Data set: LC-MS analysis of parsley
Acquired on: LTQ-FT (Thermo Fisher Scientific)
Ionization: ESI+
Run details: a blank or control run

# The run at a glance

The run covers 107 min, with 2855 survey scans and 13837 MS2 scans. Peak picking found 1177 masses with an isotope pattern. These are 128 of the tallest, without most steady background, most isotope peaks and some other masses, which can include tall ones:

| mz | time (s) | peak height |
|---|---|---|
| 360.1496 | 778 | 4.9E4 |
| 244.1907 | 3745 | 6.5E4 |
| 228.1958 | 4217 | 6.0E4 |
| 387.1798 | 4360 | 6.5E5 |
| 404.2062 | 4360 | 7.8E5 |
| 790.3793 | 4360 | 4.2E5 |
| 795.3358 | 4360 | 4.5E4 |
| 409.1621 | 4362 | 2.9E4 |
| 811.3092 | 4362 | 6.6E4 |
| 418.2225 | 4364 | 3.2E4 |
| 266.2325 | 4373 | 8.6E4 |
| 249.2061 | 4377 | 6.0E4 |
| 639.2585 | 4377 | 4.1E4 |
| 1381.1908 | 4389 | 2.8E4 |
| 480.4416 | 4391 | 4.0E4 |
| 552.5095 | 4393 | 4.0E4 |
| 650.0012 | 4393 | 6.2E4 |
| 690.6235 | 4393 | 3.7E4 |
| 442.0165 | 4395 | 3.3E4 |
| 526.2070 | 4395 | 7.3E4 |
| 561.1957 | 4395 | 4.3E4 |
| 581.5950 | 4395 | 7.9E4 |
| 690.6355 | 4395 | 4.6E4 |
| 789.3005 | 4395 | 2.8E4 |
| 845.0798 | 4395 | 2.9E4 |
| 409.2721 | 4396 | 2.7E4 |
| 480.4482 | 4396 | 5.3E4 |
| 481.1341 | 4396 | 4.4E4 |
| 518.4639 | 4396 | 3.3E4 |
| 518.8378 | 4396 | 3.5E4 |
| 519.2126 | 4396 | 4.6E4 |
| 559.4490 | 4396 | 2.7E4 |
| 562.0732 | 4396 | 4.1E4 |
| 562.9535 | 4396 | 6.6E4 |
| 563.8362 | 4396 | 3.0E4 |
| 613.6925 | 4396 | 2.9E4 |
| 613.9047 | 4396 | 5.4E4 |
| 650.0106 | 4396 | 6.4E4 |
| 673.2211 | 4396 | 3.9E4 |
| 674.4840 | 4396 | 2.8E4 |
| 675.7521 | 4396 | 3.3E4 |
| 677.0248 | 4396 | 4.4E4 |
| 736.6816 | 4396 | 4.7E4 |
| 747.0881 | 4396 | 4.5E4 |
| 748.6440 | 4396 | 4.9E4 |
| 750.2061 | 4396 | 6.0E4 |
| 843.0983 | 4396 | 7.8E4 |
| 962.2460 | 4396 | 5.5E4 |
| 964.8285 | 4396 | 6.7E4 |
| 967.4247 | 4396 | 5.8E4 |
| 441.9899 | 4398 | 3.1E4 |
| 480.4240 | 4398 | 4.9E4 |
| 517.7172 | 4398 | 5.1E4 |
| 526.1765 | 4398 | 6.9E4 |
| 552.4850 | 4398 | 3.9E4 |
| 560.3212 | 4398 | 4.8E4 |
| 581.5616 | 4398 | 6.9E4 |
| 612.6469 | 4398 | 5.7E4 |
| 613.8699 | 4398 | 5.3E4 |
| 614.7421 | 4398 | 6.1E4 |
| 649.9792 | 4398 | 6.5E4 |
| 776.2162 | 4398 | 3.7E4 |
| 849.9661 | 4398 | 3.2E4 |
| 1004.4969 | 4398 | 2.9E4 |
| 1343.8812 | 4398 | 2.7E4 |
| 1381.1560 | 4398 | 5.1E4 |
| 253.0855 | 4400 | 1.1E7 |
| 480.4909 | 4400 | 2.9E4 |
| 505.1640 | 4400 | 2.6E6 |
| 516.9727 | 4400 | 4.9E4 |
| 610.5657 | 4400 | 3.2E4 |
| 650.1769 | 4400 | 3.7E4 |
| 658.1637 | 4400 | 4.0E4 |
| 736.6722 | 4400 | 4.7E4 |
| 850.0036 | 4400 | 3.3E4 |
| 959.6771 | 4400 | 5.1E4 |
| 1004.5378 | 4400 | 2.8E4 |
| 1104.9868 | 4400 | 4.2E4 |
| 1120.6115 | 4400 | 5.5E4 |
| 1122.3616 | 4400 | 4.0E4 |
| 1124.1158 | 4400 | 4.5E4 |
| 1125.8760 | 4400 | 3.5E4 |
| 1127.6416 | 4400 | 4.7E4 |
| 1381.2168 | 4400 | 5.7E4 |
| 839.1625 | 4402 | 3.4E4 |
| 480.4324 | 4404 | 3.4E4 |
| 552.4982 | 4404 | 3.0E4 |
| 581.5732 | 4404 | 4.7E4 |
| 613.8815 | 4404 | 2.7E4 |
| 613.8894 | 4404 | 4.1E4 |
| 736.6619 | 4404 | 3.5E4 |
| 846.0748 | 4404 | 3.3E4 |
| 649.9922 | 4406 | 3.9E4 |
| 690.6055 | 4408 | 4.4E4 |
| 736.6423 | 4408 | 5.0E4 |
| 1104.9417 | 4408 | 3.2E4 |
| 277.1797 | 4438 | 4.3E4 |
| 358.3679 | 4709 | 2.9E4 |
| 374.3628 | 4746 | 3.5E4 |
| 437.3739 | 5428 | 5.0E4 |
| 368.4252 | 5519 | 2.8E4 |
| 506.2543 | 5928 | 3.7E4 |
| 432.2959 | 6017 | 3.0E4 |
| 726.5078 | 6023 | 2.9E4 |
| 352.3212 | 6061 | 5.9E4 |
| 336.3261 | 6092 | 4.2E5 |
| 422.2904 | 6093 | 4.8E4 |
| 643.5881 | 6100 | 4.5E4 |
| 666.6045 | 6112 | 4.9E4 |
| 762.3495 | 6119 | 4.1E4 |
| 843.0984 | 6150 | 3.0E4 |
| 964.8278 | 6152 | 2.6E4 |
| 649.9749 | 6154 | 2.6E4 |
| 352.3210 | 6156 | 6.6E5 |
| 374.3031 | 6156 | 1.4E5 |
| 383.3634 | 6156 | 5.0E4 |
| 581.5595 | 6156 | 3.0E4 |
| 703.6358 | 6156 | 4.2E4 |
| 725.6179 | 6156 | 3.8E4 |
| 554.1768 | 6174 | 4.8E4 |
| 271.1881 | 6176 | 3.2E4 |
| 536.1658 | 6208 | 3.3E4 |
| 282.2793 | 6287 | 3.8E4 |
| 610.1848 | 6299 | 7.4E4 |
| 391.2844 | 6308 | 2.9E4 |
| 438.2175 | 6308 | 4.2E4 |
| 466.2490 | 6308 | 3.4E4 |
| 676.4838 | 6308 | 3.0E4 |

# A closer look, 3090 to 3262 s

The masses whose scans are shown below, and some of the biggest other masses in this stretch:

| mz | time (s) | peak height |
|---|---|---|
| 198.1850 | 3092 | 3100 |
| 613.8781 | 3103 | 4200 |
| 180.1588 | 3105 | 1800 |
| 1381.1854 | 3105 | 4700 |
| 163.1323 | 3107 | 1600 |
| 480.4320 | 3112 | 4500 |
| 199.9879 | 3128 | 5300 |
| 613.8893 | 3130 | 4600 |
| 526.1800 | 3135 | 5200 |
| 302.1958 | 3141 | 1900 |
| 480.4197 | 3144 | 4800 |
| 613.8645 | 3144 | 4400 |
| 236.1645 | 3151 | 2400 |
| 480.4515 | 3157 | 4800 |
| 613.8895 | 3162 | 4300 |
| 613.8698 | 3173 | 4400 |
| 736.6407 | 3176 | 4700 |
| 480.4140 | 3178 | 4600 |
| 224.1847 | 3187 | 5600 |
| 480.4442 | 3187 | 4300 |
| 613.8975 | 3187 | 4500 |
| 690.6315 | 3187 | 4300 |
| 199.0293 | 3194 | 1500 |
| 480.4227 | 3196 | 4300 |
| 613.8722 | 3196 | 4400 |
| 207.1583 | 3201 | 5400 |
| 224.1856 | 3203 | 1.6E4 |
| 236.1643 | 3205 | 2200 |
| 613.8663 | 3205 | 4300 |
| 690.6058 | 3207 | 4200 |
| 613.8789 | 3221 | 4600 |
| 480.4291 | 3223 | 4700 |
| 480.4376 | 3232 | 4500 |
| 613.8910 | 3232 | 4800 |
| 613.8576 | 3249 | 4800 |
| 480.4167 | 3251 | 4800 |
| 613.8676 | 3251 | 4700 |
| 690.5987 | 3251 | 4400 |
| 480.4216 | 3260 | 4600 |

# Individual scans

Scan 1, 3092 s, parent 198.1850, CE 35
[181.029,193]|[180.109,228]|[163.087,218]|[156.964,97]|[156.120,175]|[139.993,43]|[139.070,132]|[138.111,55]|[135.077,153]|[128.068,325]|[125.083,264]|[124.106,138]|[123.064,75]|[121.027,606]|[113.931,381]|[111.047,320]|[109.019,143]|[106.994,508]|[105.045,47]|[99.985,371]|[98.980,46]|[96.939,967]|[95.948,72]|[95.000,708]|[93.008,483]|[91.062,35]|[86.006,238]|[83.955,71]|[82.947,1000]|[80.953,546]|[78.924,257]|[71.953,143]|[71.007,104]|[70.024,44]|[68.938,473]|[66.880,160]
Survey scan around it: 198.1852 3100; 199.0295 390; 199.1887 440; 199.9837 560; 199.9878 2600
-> Best ion formula, uncertain: C12H24NO+. Some main peaks are unassigned, so the spectrum may be mixed.

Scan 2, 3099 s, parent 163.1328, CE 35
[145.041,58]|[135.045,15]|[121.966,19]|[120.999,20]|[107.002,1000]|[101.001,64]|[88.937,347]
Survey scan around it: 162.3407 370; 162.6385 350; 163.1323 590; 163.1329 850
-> Best ion formula, uncertain: C8H19O3+. Some main peaks are unassigned, so the spectrum may be mixed. The spectrum may be mixed.

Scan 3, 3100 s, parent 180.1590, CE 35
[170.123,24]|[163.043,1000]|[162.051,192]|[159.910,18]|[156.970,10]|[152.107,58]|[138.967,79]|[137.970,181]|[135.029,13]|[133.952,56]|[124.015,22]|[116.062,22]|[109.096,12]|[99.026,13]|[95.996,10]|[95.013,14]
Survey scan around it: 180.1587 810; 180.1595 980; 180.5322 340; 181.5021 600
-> Best ion formula, uncertain: C8H22NO3+. Another ion of the same compound would help confirm this. Some main peaks are unassigned, so the spectrum may be mixed. The spectrum may be mixed.

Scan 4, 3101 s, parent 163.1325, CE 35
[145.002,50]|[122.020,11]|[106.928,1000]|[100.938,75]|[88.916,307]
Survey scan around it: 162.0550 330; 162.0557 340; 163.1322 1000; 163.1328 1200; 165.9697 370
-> Best ion formula, uncertain: C8H19O3+. A better scan would help confirm this. Some main peaks are unassigned, so the spectrum may be mixed.

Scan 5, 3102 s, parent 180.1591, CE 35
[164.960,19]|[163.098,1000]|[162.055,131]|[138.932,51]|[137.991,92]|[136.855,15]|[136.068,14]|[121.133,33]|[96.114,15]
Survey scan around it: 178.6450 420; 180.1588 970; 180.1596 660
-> Best ion formula, uncertain: C8H22NO3+. Another ion of the same compound would help confirm this. Some main peaks are unassigned, so the spectrum may be mixed.

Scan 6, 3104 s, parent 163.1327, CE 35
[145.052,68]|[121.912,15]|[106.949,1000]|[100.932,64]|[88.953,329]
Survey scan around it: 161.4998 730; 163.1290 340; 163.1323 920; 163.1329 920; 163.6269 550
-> Best ion formula, uncertain: C8H19O3+. A better scan would help confirm this. Some main peaks are unassigned, so the spectrum may be mixed. The spectrum may be mixed.

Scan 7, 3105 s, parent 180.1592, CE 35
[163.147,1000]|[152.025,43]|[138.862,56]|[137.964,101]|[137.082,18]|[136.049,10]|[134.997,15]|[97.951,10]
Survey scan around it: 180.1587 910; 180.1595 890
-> Best ion formula, uncertain: C8H22NO3+. Another ion of the same compound would help confirm this. Some main peaks are unassigned, so the spectrum may be mixed.

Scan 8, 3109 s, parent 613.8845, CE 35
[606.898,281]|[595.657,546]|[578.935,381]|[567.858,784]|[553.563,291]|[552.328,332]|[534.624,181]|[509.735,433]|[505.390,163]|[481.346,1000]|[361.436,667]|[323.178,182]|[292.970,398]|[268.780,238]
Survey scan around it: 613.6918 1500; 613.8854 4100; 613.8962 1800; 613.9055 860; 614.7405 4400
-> Reads as inorganic or metal-containing ion. Estimated probability 0.65. The spectrum may be mixed.

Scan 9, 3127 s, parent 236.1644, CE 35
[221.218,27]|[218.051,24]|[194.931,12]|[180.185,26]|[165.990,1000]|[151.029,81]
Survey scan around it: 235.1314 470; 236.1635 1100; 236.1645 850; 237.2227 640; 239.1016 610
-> Best ion formula, uncertain: C14H22NO2+. Some main peaks are unassigned, so the spectrum may be mixed.

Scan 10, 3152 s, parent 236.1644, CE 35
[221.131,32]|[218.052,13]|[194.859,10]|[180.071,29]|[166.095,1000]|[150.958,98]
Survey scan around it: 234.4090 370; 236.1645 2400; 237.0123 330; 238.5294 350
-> Best ion formula, uncertain: C14H22NO2+. Some main peaks are unassigned, so the spectrum may be mixed.

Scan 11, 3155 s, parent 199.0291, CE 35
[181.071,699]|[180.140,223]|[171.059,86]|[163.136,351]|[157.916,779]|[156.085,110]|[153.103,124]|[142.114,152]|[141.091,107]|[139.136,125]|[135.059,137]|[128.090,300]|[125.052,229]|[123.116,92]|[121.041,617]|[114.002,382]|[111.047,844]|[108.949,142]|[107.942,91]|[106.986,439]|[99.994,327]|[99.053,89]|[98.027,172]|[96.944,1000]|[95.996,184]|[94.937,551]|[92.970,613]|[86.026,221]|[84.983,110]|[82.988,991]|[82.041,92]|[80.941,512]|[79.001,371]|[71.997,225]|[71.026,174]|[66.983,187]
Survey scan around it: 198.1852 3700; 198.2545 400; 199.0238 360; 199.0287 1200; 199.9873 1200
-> Unassigned.

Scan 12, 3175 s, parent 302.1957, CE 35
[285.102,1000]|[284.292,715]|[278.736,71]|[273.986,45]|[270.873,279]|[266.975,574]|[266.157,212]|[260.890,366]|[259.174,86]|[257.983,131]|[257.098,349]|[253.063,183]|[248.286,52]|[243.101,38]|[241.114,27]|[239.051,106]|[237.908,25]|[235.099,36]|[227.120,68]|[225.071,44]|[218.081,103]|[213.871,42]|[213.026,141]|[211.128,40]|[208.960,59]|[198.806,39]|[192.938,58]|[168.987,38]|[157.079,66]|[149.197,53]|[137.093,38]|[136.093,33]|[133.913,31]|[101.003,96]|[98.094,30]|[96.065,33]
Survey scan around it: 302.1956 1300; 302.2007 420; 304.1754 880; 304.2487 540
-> Best ion formula, uncertain: C15H28NO5+. The call may need more than this one scan. Some main peaks are unassigned, so the spectrum may be mixed.

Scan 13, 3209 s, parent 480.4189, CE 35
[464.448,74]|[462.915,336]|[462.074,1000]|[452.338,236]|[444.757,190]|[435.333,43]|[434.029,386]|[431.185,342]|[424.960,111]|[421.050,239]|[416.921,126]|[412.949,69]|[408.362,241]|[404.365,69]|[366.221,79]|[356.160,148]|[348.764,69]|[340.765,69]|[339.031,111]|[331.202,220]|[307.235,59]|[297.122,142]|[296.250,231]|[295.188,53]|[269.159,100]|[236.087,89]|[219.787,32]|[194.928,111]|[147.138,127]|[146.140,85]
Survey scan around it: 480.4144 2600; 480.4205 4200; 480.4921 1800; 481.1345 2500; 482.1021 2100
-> Unknown. The spectrum may be mixed.

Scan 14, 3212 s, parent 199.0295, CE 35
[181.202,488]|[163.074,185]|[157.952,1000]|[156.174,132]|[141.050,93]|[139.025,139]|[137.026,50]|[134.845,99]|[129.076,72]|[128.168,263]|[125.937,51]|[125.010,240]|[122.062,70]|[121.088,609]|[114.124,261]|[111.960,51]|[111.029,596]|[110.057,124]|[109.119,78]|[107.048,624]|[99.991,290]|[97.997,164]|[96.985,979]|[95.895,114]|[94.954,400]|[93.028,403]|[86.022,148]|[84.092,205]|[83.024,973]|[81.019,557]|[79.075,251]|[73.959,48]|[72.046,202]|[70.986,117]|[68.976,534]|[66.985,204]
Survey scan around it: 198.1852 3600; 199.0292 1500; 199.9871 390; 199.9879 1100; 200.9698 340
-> No annotation.

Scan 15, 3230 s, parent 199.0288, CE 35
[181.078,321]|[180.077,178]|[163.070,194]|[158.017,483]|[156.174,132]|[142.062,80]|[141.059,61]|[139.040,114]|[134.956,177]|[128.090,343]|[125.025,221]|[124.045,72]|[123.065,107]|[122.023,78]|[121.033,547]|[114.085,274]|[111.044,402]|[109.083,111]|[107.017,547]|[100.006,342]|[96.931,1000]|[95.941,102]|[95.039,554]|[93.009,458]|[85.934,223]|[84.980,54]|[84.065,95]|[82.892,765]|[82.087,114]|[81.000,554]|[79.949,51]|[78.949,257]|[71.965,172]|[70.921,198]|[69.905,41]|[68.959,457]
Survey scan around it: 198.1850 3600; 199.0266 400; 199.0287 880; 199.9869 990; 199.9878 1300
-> Not annotated.

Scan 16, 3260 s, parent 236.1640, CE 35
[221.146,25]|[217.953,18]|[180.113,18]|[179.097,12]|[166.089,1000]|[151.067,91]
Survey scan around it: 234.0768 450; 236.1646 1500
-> Best ion formula, uncertain: C14H22NO2+. The call may need more than this one scan. Some main peaks are unassigned, so the spectrum may be mixed.

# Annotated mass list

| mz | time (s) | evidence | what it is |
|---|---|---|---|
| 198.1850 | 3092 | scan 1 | tentatively C12H24NO+ (the spectrum may be mixed) |
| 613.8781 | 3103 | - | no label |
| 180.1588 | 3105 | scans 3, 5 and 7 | tentatively C8H22NO3+ (the spectrum may be mixed) |
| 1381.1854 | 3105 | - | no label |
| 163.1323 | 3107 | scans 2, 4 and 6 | tentatively C8H19O3+ (the spectrum may be mixed) |
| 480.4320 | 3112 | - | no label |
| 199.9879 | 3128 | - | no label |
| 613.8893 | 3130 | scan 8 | probably an inorganic or metal-containing ion |
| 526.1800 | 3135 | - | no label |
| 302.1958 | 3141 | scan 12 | tentatively C15H28NO5+ (the spectrum may be mixed) |
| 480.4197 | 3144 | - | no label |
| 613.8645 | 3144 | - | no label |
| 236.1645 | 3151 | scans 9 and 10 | tentatively C14H22NO2+ (the spectrum may be mixed) |
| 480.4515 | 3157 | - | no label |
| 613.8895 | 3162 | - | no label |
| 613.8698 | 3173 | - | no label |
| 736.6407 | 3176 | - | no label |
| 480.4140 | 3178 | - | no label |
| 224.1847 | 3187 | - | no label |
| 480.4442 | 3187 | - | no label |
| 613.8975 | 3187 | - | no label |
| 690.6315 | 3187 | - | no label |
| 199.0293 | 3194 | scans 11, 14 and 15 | no label |
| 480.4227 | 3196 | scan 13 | no label |
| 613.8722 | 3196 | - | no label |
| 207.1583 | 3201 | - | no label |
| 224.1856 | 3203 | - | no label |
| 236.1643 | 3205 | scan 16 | tentatively C14H22NO2+ (the spectrum may be mixed) |
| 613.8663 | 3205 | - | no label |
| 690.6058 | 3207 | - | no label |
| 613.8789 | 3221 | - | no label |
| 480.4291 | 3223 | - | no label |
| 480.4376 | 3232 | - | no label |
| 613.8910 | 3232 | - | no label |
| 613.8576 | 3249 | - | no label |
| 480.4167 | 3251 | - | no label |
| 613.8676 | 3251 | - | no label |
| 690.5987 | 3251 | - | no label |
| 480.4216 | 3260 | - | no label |